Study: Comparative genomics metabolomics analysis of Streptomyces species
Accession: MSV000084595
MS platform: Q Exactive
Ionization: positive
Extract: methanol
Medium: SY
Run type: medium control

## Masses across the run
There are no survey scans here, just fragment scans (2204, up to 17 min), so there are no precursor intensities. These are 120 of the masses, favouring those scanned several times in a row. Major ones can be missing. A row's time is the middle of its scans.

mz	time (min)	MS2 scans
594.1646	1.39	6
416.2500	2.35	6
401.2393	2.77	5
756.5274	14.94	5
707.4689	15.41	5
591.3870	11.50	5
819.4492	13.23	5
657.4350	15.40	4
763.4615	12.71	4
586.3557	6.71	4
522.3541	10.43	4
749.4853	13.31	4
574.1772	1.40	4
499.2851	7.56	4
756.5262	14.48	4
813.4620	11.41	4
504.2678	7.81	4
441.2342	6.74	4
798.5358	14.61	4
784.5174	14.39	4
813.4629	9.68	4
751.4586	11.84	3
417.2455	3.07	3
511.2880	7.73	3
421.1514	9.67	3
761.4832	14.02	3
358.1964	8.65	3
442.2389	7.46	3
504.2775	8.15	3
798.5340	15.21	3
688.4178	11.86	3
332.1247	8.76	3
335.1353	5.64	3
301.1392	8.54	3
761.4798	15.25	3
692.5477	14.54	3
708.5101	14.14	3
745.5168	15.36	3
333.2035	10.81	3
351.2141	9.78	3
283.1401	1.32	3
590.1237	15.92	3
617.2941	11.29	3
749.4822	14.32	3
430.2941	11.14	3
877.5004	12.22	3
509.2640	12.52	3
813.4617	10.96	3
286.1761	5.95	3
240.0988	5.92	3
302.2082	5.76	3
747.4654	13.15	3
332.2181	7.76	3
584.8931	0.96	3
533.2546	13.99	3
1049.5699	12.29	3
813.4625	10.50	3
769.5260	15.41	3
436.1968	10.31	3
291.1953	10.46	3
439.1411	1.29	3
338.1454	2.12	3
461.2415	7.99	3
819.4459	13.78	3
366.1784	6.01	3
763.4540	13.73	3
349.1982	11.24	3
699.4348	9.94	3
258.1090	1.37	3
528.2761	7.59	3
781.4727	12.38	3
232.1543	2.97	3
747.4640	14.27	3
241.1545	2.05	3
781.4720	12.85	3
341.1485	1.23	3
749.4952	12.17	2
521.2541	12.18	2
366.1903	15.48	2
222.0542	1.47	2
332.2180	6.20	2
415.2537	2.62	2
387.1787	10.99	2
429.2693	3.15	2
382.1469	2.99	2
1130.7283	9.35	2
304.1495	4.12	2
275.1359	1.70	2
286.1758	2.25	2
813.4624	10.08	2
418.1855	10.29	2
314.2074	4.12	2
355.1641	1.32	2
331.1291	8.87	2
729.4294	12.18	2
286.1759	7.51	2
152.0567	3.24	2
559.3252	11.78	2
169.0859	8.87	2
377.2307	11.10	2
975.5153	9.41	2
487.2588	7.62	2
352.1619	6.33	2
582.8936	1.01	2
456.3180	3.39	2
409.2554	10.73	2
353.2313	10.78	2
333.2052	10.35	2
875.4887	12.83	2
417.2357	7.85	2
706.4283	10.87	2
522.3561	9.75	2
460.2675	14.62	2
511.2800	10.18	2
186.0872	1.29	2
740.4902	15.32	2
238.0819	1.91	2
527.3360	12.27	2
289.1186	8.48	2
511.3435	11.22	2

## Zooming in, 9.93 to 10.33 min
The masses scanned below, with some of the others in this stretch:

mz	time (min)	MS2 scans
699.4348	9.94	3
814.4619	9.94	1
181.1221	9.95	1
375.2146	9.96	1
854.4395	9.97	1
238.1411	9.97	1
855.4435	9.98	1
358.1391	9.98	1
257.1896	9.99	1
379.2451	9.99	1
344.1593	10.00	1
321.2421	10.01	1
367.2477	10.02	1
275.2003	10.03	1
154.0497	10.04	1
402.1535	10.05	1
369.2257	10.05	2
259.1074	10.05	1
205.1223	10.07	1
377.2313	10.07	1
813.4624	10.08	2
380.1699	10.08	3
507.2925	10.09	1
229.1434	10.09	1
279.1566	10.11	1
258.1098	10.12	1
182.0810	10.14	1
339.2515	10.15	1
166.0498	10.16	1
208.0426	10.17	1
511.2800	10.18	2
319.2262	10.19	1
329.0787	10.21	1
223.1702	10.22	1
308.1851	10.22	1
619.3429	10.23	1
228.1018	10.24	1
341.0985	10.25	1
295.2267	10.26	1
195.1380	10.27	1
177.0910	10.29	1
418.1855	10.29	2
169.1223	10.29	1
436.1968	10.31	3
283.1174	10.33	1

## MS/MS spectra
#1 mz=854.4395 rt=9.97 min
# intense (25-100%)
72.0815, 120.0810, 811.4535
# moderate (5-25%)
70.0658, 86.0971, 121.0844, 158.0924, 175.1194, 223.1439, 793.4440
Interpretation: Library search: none. Formula: undetermined. Low-mass fragments fit 158.0924 C6H12N3O2+, 120.0810 C8H10N+, 86.0971 C5H12N+, 72.0815 C4H10N+, 70.0658 C4H8N+. Possible markers: 120.0810 (phenylalanine immonium), 70.0658 (proline immonium).

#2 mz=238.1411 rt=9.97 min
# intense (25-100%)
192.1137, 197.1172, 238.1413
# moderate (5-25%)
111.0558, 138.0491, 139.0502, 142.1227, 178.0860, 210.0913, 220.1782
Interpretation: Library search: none. Formula: undetermined. Low-mass fragments fit 142.1227 C8H16NO+.

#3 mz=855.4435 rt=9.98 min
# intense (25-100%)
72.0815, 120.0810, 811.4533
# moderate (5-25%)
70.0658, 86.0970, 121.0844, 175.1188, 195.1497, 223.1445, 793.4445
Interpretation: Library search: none. Formula: undetermined. Neutral losses: CO2 to 811.4533. Low-mass fragments fit 120.0810 C8H10N+, 86.0970 C5H12N+, 72.0815 C4H10N+, 70.0658 C4H8N+. Possible markers: 120.0810 (phenylalanine immonium), 70.0658 (proline immonium).

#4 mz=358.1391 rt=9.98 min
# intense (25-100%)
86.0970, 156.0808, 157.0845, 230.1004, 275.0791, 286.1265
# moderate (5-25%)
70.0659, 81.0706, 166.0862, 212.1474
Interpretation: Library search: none. Candidate ion formulas, none certain: C18H20N3O5+ 0.48. Low-mass fragments fit 156.0808 C11H10N+, 86.0970 C5H12N+, 81.0706 C6H9+, 70.0659 C4H8N+. Possible markers: 70.0659 (proline immonium).

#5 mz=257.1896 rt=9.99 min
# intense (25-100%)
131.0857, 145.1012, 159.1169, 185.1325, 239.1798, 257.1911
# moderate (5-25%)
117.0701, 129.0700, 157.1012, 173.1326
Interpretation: Composition C18H25O+; not identified further.
Annotated peaks: 117.0701 C9H9+ | 129.0700 C10H9+ | 131.0857 C10H11+ | 145.1012 C11H13+ | 157.1012 C12H13+ | 159.1169 C12H15+ (C6H10O lost) | 173.1326 C13H17+ (C5H8O lost) | 185.1325 C14H17+ (C4H8O lost) | 239.1798 C18H23+ (H2O lost) | 257.1911 C18H25O+ (precursor)

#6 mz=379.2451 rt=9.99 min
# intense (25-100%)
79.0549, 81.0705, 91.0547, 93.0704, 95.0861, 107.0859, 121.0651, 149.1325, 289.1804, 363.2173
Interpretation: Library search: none. Formula: undetermined. Low-mass fragments fit 149.1325 C11H17+, 121.0651 C8H9O+, 107.0859 C8H11+, 95.0861 C7H11+, 93.0704 C7H9+, 91.0547 C7H7+, 81.0705 C6H9+, 79.0549 C6H7+. Possible markers: 91.0547 (benzyl or tropylium).

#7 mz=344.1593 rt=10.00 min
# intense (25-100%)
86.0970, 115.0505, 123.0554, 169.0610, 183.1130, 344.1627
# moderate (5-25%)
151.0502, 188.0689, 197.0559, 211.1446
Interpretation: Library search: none. Formula: undetermined. Low-mass fragments fit 169.0610 C7H9N2O3+, 123.0554 C6H7N2O+, 115.0505 C4H7N2O2+, 86.0970 C5H12N+.

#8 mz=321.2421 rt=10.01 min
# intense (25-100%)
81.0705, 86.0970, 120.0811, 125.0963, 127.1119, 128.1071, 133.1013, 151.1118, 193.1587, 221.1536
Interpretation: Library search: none. Formula: undetermined. Low-mass fragments fit 151.1118 C10H15O+, 133.1013 C10H13+, 128.1071 C7H14NO+, 127.1119 C8H15O+, 125.0963 C8H13O+, 120.0811 C8H10N+, 86.0970 C5H12N+, 81.0705 C6H9+. Possible markers: 120.0811 (phenylalanine immonium), 86.0970 (leucine or isoleucine immonium).

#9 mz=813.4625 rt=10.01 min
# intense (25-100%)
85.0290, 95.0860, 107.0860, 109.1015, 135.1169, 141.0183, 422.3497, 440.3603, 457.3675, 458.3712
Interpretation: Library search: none. Formula: undetermined. Low-mass fragments fit 135.1169 C10H15+, 109.1015 C8H13+, 107.0860 C8H11+, 95.0860 C7H11+, 85.0290 C4H5O2+.

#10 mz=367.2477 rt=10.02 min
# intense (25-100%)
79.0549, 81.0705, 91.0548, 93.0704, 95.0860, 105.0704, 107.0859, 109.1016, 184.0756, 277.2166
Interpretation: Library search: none. Formula: undetermined. Low-mass fragments fit 109.1016 C8H13+, 107.0859 C8H11+, 105.0704 C8H9+, 95.0860 C7H11+, 93.0704 C7H9+, 91.0548 C7H7+, 81.0705 C6H9+, 79.0549 C6H7+. Possible markers: 91.0548 (benzyl or tropylium).

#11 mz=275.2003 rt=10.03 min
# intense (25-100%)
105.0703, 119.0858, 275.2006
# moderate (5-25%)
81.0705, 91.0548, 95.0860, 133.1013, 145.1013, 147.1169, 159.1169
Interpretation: Composition C18H27O2+; not identified further. Likely class: Fatty Acyls.
Annotated peaks: 81.0705 C6H9+ | 91.0548 C7H7+ | 95.0860 C7H11+ | 105.0703 C8H9+ | 119.0858 C9H11+ | 133.1013 C10H13+ | 145.1013 C11H13+ | 147.1169 C11H15+ | 159.1169 C12H15+ | 275.2006 C18H27O2+ (precursor)

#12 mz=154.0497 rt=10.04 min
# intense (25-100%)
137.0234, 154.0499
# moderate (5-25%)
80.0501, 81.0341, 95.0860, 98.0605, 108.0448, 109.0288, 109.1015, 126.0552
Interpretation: Composition C7H8NO3+; not identified further.
Annotated peaks: 80.0501 C5H6N+ (C2H2O3 lost) | 81.0341 C5H5O+ (C2H3NO2 lost) | 98.0605 C5H8NO+ (C2O2 lost) | 108.0448 C6H6NO+ (CH2O2 lost) | 109.0288 C6H5O2+ (CH3NO lost) | 126.0552 C6H8NO2+ (CO lost) | 137.0234 C7H5O3+ (NH3 lost) | 154.0499 C7H8NO3+ (precursor)

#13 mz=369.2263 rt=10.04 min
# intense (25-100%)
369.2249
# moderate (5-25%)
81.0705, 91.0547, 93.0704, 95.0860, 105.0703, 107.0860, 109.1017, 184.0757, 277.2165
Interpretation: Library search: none. Formula: undetermined. Low-mass fragments fit 109.1017 C8H13+, 107.0860 C8H11+, 105.0703 C8H9+, 95.0860 C7H11+, 93.0704 C7H9+, 91.0547 C7H7+, 81.0705 C6H9+. Possible markers: 91.0547 (benzyl or tropylium).

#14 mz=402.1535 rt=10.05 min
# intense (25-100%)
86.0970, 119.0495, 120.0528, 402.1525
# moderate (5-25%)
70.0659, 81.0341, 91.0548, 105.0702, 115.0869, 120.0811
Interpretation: Tentative composition C19H25NNaO7+. Another ion of the same compound would help confirm this.
Annotated peaks: 70.0659 C4H8N+ | 81.0341 C5H5O+ | 86.0970 C5H12N+ | 91.0548 C7H7+ | 105.0702 C8H9+ | 119.0495 C8H7O+ | 120.0811 C8H10N+ | 402.1525 C19H25NNaO7+ (precursor)

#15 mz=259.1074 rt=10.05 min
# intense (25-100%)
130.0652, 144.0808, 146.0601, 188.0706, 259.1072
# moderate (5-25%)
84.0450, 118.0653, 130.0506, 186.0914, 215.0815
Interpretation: Likely formula C14H14N2O3 ([M+H]+, ion C14H15N2O3+).
Annotated peaks: 84.0450 C4H6NO+ | 118.0653 C8H8N+ | 130.0506 C5H8NO3+ | 130.0652 C9H8N+ | 144.0808 C10H10N+ | 146.0601 C9H8NO+ | 186.0914 C12H12NO+ (C2H3NO2 lost) | 188.0706 C11H10NO2+ (C3H5NO lost) | 215.0815 C12H11N2O2+ (C2H4O lost) | 259.1072 C14H15N2O3+ (precursor)

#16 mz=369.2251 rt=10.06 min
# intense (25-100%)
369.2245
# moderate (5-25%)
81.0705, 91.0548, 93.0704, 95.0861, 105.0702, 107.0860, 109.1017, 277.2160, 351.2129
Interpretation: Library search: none. Formula: undetermined. Low-mass fragments fit 109.1017 C8H13+, 107.0860 C8H11+, 105.0702 C8H9+, 95.0861 C7H11+, 93.0704 C7H9+, 91.0548 C7H7+, 81.0705 C6H9+. Possible markers: 91.0548 (benzyl or tropylium).

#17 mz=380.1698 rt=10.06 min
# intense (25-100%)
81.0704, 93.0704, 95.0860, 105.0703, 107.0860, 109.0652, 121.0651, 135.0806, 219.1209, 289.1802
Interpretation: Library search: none. Candidate ion formulas, none certain: C19H26NO7+ 0.70. Under C19H26NO7+: peaks explained: 289.1802 C18H25O3+, 135.0806 C9H11O+, 121.0651 C8H9O+, 109.0652 C7H9O+, 107.0860 C8H11+, 105.0703 C8H9+, 95.0860 C7H11+, 93.0704 C7H9+, 81.0704 C6H9+.

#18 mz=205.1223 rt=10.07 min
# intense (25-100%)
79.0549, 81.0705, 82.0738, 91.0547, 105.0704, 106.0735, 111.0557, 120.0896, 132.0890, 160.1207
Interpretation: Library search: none. Formula: undetermined. Low-mass fragments fit 105.0704 C8H9+, 91.0547 C7H7+, 81.0705 C6H9+, 79.0549 C6H7+. Possible markers: 91.0547 (benzyl or tropylium).

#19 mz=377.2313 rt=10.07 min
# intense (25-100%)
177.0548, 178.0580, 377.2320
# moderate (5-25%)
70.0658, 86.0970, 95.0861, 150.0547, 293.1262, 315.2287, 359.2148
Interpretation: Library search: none. Formula: undetermined. Low-mass fragments fit 95.0861 C7H11+, 86.0970 C5H12N+, 70.0658 C4H8N+. Possible markers: 86.0970 (leucine or isoleucine immonium), 70.0658 (proline immonium).

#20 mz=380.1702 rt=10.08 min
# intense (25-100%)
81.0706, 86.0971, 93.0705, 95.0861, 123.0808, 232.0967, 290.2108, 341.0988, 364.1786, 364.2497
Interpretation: Tentative composition C19H26NO7+.
Annotated peaks: 81.0706 C6H9+ | 86.0971 C5H12N+ | 93.0705 C7H9+ | 95.0861 C7H11+ | 123.0808 C8H11O+ | 232.0967 C13H14NO3+

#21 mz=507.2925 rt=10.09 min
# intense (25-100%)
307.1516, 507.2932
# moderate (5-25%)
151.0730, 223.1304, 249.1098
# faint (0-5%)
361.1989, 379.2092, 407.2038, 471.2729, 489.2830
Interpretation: Likely formula C26H44O8 ([M+Na]+, ion C26H44NaO8+).
Annotated peaks: 151.0730 C7H12NaO2+ | 223.1304 C11H20NaO3+ | 249.1098 C12H18NaO4+ | 307.1516 C15H24NaO5+ | 379.2092 C19H32NaO6+ | 489.2830 C26H42NaO7+ (H2O lost) | 507.2932 C26H44NaO8+ (precursor)

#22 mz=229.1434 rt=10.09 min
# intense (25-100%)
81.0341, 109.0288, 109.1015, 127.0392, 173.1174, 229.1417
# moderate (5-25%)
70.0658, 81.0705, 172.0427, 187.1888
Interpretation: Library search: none. Formula: undetermined. Low-mass fragments fit 173.1174 C9H17O3+, 127.0392 C6H7O3+, 109.1015 C8H13+, 81.0705 C6H9+, 81.0341 C5H5O+, 70.0658 C4H8N+.

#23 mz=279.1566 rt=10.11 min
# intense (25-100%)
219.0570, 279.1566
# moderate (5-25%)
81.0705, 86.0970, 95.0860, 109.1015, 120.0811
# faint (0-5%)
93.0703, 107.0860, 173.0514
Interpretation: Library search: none. Formula: undetermined. Low-mass fragments fit 120.0811 C8H10N+, 109.1015 C8H13+, 95.0860 C7H11+, 86.0970 C5H12N+, 81.0705 C6H9+.

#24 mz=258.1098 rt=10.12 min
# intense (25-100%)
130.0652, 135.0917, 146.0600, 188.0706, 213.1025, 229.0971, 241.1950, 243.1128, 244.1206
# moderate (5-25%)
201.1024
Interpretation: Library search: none. Formula: undetermined. Low-mass fragments fit 135.0917 C8H11N2+, 130.0652 C9H8N+. Possible markers: 130.0652 (indole methylene).

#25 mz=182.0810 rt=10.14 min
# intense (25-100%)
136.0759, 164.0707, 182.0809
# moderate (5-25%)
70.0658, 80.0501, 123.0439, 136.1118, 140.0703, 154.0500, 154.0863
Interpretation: Composition C9H12NO3+; not identified further.
Annotated peaks: 70.0658 C4H8N+ | 80.0501 C5H6N+ | 123.0439 C7H7O2+ (C2H5NO lost) | 136.0759 C8H10NO+ (CH2O2 lost) | 140.0703 C7H10NO2+ (C2H2O lost) | 154.0500 C7H8NO3+ (C2H4 lost) | 154.0863 C8H12NO2+ (CO lost) | 164.0707 C9H10NO2+ (H2O lost) | 182.0809 C9H12NO3+ (precursor)

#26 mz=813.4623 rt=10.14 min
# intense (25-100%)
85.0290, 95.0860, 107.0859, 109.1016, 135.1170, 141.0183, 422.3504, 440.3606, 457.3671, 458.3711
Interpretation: Tentatively Kudzusaponin SA1, CC1(C)CC2C3=CCC4C5(C)CCC(OC6OC(C(=O)O)C(O)C(O)C6OC6OC(CO)C(O)C(O)C6O)C(C)(CO)C5CCC4(C)C3(C)CCC2(C)C(O)C1O or a related isomer (C42H68O15, [M+H]+).
Annotated peaks: 85.0290 C4H5O2+ | 95.0860 C7H11+ | 107.0859 C8H11+ | 109.1016 C8H13+ | 135.1170 C10H15+ | 141.0183 C6H5O4+ | 457.3671 C30H49O3+

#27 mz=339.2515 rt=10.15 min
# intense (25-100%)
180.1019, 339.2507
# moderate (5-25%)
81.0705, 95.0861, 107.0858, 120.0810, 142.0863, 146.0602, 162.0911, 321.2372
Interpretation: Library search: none. Formula: undetermined. Low-mass fragments fit 120.0810 C8H10N+, 107.0858 C8H11+, 95.0861 C7H11+, 81.0705 C6H9+. Possible markers: 120.0810 (phenylalanine immonium).

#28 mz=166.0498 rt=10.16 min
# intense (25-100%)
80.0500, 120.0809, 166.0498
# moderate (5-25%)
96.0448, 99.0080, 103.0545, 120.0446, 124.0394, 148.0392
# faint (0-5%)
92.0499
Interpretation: Composition C8H8NO3+; not identified further.
Annotated peaks: 80.0500 C5H6N+ (C3H2O3 lost) | 92.0499 C6H6N+ (C2H2O3 lost) | 96.0448 C5H6NO+ (C3H2O2 lost) | 99.0080 C4H3O3+ (C4H5N lost) | 120.0446 C7H6NO+ (CH2O2 lost) | 124.0394 C6H6NO2+ (C2H2O lost) | 148.0392 C8H6NO2+ (H2O lost) | 166.0498 C8H8NO3+ (precursor)
Ranked candidates for C8H9NO4 [M+H-H2O]+: 2-pyrrol-1-ylbutanedioic acid, O=C(O)CC(C(=O)O)n1cccc1, p=0.34 | something else, p=0.66

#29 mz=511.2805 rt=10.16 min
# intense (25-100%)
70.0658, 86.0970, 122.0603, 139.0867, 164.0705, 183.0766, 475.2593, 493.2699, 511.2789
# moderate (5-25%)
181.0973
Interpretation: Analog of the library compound (CC(=O)C1C(C)CC2C1C=CC1C3CC=CC(=O)NCCCc4[nH]c(O)c(c4O)C(=O)C=CC3CC12); mass difference +18.0106, +H2O. (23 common, 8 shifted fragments) That gives C29H39N2O6+. The link is tentative.
Annotated peaks: 70.0658 C4H8N+ | 122.0603 C7H8NO+ | 139.0867 C7H11N2O+ | 164.0705 C9H10NO2+ | 181.0973 C9H13N2O2+ | 183.0766 C8H11N2O3+ | 475.2593 C29H35N2O4+ (2 H2O lost) | 493.2699 C29H37N2O5+ (H2O lost) | 511.2789 C29H39N2O6+ (precursor)

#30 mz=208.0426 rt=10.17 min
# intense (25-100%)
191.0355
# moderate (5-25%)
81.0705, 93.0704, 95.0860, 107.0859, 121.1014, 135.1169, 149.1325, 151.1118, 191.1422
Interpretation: Tentative composition C10H10NO2S+. A better scan would help confirm this. Some main peaks are unassigned, so the spectrum may be mixed.

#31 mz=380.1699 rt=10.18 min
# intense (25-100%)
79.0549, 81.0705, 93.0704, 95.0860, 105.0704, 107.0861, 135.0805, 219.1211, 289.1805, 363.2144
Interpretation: Tentative composition C19H26NO7+.
Annotated peaks: 79.0549 C6H7+ | 81.0705 C6H9+ | 93.0704 C7H9+ | 95.0860 C7H11+ | 105.0704 C8H9+ | 107.0861 C8H11+ | 135.0805 C9H11O+ | 289.1805 C18H25O3+ (CHNO4 lost)

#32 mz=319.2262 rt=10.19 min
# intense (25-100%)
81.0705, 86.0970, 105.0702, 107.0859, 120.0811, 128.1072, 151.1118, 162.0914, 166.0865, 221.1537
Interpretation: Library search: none. Formula: undetermined. Low-mass fragments fit 151.1118 C10H15O+, 128.1072 C7H14NO+, 107.0859 C8H11+, 105.0702 C8H9+, 86.0970 C5H12N+, 81.0705 C6H9+. Possible markers: 86.0970 (leucine or isoleucine immonium).

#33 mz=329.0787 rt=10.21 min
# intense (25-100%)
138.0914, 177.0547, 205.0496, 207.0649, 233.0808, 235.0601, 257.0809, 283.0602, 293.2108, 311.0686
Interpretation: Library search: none. Formula: undetermined. Neutral losses: H2O to 311.0686. Low-mass fragments fit 138.0914 C8H12NO+.

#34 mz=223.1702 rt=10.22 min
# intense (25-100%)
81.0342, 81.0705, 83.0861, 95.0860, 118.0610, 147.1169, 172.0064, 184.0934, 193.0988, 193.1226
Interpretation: Likely formula C14H22O2 ([M+H]+, ion C14H23O2+).
Annotated peaks: 81.0342 C5H5O+ | 81.0705 C6H9+ | 83.0861 C6H11+ | 95.0860 C7H11+ | 147.1169 C11H15+ (C3H8O2 lost) | 193.1226 C12H17O2+ (C2H6 lost)

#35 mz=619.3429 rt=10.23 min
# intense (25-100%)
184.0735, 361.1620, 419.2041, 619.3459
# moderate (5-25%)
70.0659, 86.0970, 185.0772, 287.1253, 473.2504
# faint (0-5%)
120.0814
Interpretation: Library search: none. Formula: undetermined. Low-mass fragments fit 120.0814 C8H10N+, 86.0970 C5H12N+, 70.0659 C4H8N+.

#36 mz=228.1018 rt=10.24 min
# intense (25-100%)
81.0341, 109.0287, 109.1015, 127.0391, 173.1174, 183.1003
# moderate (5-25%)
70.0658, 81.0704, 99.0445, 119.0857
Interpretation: Tentative composition C14H14NO2+. A better scan would help confirm this.

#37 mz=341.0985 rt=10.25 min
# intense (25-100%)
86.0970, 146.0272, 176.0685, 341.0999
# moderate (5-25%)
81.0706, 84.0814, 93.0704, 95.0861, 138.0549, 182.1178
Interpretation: Tentative composition C16H13F3N4Na+.
Annotated peaks: 81.0706 C6H9+ | 84.0814 C5H10N+ | 93.0704 C7H9+ | 95.0861 C7H11+ | 176.0685 C8H9F3N+ | 341.0999 C16H13F3N4Na+ (precursor)
Ranked candidates for C16H13F3N4 [M+Na]+: Cc1nccn1Cc1cc(-c2ccc(F)c(C(F)F)c2)cnn1, p=0.21 | something else, p=0.79

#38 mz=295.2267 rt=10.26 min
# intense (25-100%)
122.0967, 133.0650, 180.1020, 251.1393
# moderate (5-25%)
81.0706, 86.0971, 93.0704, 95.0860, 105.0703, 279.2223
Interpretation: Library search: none. Formula: undetermined. Low-mass fragments fit 105.0703 C8H9+, 95.0860 C7H11+, 93.0704 C7H9+, 86.0971 C5H12N+, 81.0706 C6H9+. Possible markers: 86.0971 (leucine or isoleucine immonium).

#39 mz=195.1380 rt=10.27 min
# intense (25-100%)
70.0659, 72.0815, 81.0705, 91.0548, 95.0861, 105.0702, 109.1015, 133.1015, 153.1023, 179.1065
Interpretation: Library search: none. Formula: undetermined. Low-mass fragments fit 153.1023 C8H13N2O+, 133.1015 C10H13+, 109.1015 C8H13+, 105.0702 C8H9+, 95.0861 C7H11+, 91.0548 C7H7+, 81.0705 C6H9+, 72.0815 C4H10N+. Possible markers: 91.0548 (benzyl or tropylium).

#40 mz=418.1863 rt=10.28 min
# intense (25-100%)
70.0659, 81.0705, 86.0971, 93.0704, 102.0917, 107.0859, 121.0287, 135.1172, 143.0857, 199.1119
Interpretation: Composition C22H28NO7+; not identified further.
Annotated peaks: 81.0705 C6H9+ | 93.0704 C7H9+ | 107.0859 C8H11+ | 121.0287 C7H5O2+ | 135.1172 C10H15+ | 143.0857 C11H11+ | 199.1119 C14H15O+

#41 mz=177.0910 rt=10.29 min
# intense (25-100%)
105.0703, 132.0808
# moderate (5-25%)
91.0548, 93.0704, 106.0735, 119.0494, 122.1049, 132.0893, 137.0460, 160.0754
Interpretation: Likely formula C11H12O2 ([M+H]+, ion C11H13O2+). Some main peaks are unassigned, so the spectrum may be mixed.

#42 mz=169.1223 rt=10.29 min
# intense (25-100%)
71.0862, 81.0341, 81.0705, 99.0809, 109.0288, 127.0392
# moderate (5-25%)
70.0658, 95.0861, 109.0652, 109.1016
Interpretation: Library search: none. Formula: undetermined. Neutral losses: C2H4O2 to 109.1016. Low-mass fragments fit 109.1016 C8H13+, 109.0652 C7H9O+, 99.0809 C6H11O+, 95.0861 C7H11+, 81.0705 C6H9+, 81.0341 C5H5O+, 71.0862 C5H11+.

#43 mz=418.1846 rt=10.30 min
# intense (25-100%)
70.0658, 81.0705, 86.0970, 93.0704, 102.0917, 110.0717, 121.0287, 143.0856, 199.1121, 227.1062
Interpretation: Composition C22H28NO7+; not identified further.
Annotated peaks: 81.0705 C6H9+ | 93.0704 C7H9+ | 121.0287 C7H5O2+ | 143.0856 C11H11+ | 199.1121 C14H15O+ | 227.1062 C15H15O2+

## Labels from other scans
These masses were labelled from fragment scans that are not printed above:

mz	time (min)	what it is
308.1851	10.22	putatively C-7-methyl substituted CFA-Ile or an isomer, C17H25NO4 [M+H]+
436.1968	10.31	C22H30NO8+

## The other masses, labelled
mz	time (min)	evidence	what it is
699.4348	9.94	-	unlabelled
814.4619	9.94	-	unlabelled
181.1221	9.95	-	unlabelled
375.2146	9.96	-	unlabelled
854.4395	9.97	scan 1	unlabelled
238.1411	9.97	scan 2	unlabelled
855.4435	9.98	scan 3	unlabelled
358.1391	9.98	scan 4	unlabelled
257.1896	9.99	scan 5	C18H25O+
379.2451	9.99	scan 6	unlabelled
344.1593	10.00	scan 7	unlabelled
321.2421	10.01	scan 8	unlabelled
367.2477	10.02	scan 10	unlabelled
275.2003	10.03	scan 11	C18H27O2+
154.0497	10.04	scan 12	C7H8NO3+
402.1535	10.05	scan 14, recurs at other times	tentatively C19H25NNaO7+ (perhaps background, or a peak's tail)
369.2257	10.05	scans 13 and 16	unlabelled
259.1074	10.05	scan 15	probably C14H14N2O3 [M+H]+
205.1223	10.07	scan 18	unlabelled
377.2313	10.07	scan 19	unlabelled
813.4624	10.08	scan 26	tentatively Kudzusaponin SA1 or an isomer, C42H68O15 [M+H]+
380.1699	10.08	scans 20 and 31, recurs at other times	tentatively C19H26NO7+ (perhaps background, or a peak's tail)
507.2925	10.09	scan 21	probably C26H44O8 [M+Na]+
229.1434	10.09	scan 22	unlabelled
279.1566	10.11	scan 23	unlabelled
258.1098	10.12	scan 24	unlabelled
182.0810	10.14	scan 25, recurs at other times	C9H12NO3+ (perhaps background, or a peak's tail)
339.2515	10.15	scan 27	unlabelled
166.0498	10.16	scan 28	C8H8NO3+
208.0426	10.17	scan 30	tentatively C10H10NO2S+ (the spectrum may be mixed)
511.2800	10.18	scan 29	C29H39N2O6+
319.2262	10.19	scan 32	unlabelled
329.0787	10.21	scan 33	unlabelled
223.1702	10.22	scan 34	probably C14H22O2 [M+H]+
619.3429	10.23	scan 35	unlabelled
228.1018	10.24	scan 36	tentatively C14H14NO2+
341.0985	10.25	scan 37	tentatively C16H13F3N4Na+
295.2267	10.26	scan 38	unlabelled
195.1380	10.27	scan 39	unlabelled
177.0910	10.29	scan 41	probably C11H12O2 [M+H]+ (the spectrum may be mixed)
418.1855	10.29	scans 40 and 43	C22H28NO7+
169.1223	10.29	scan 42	unlabelled
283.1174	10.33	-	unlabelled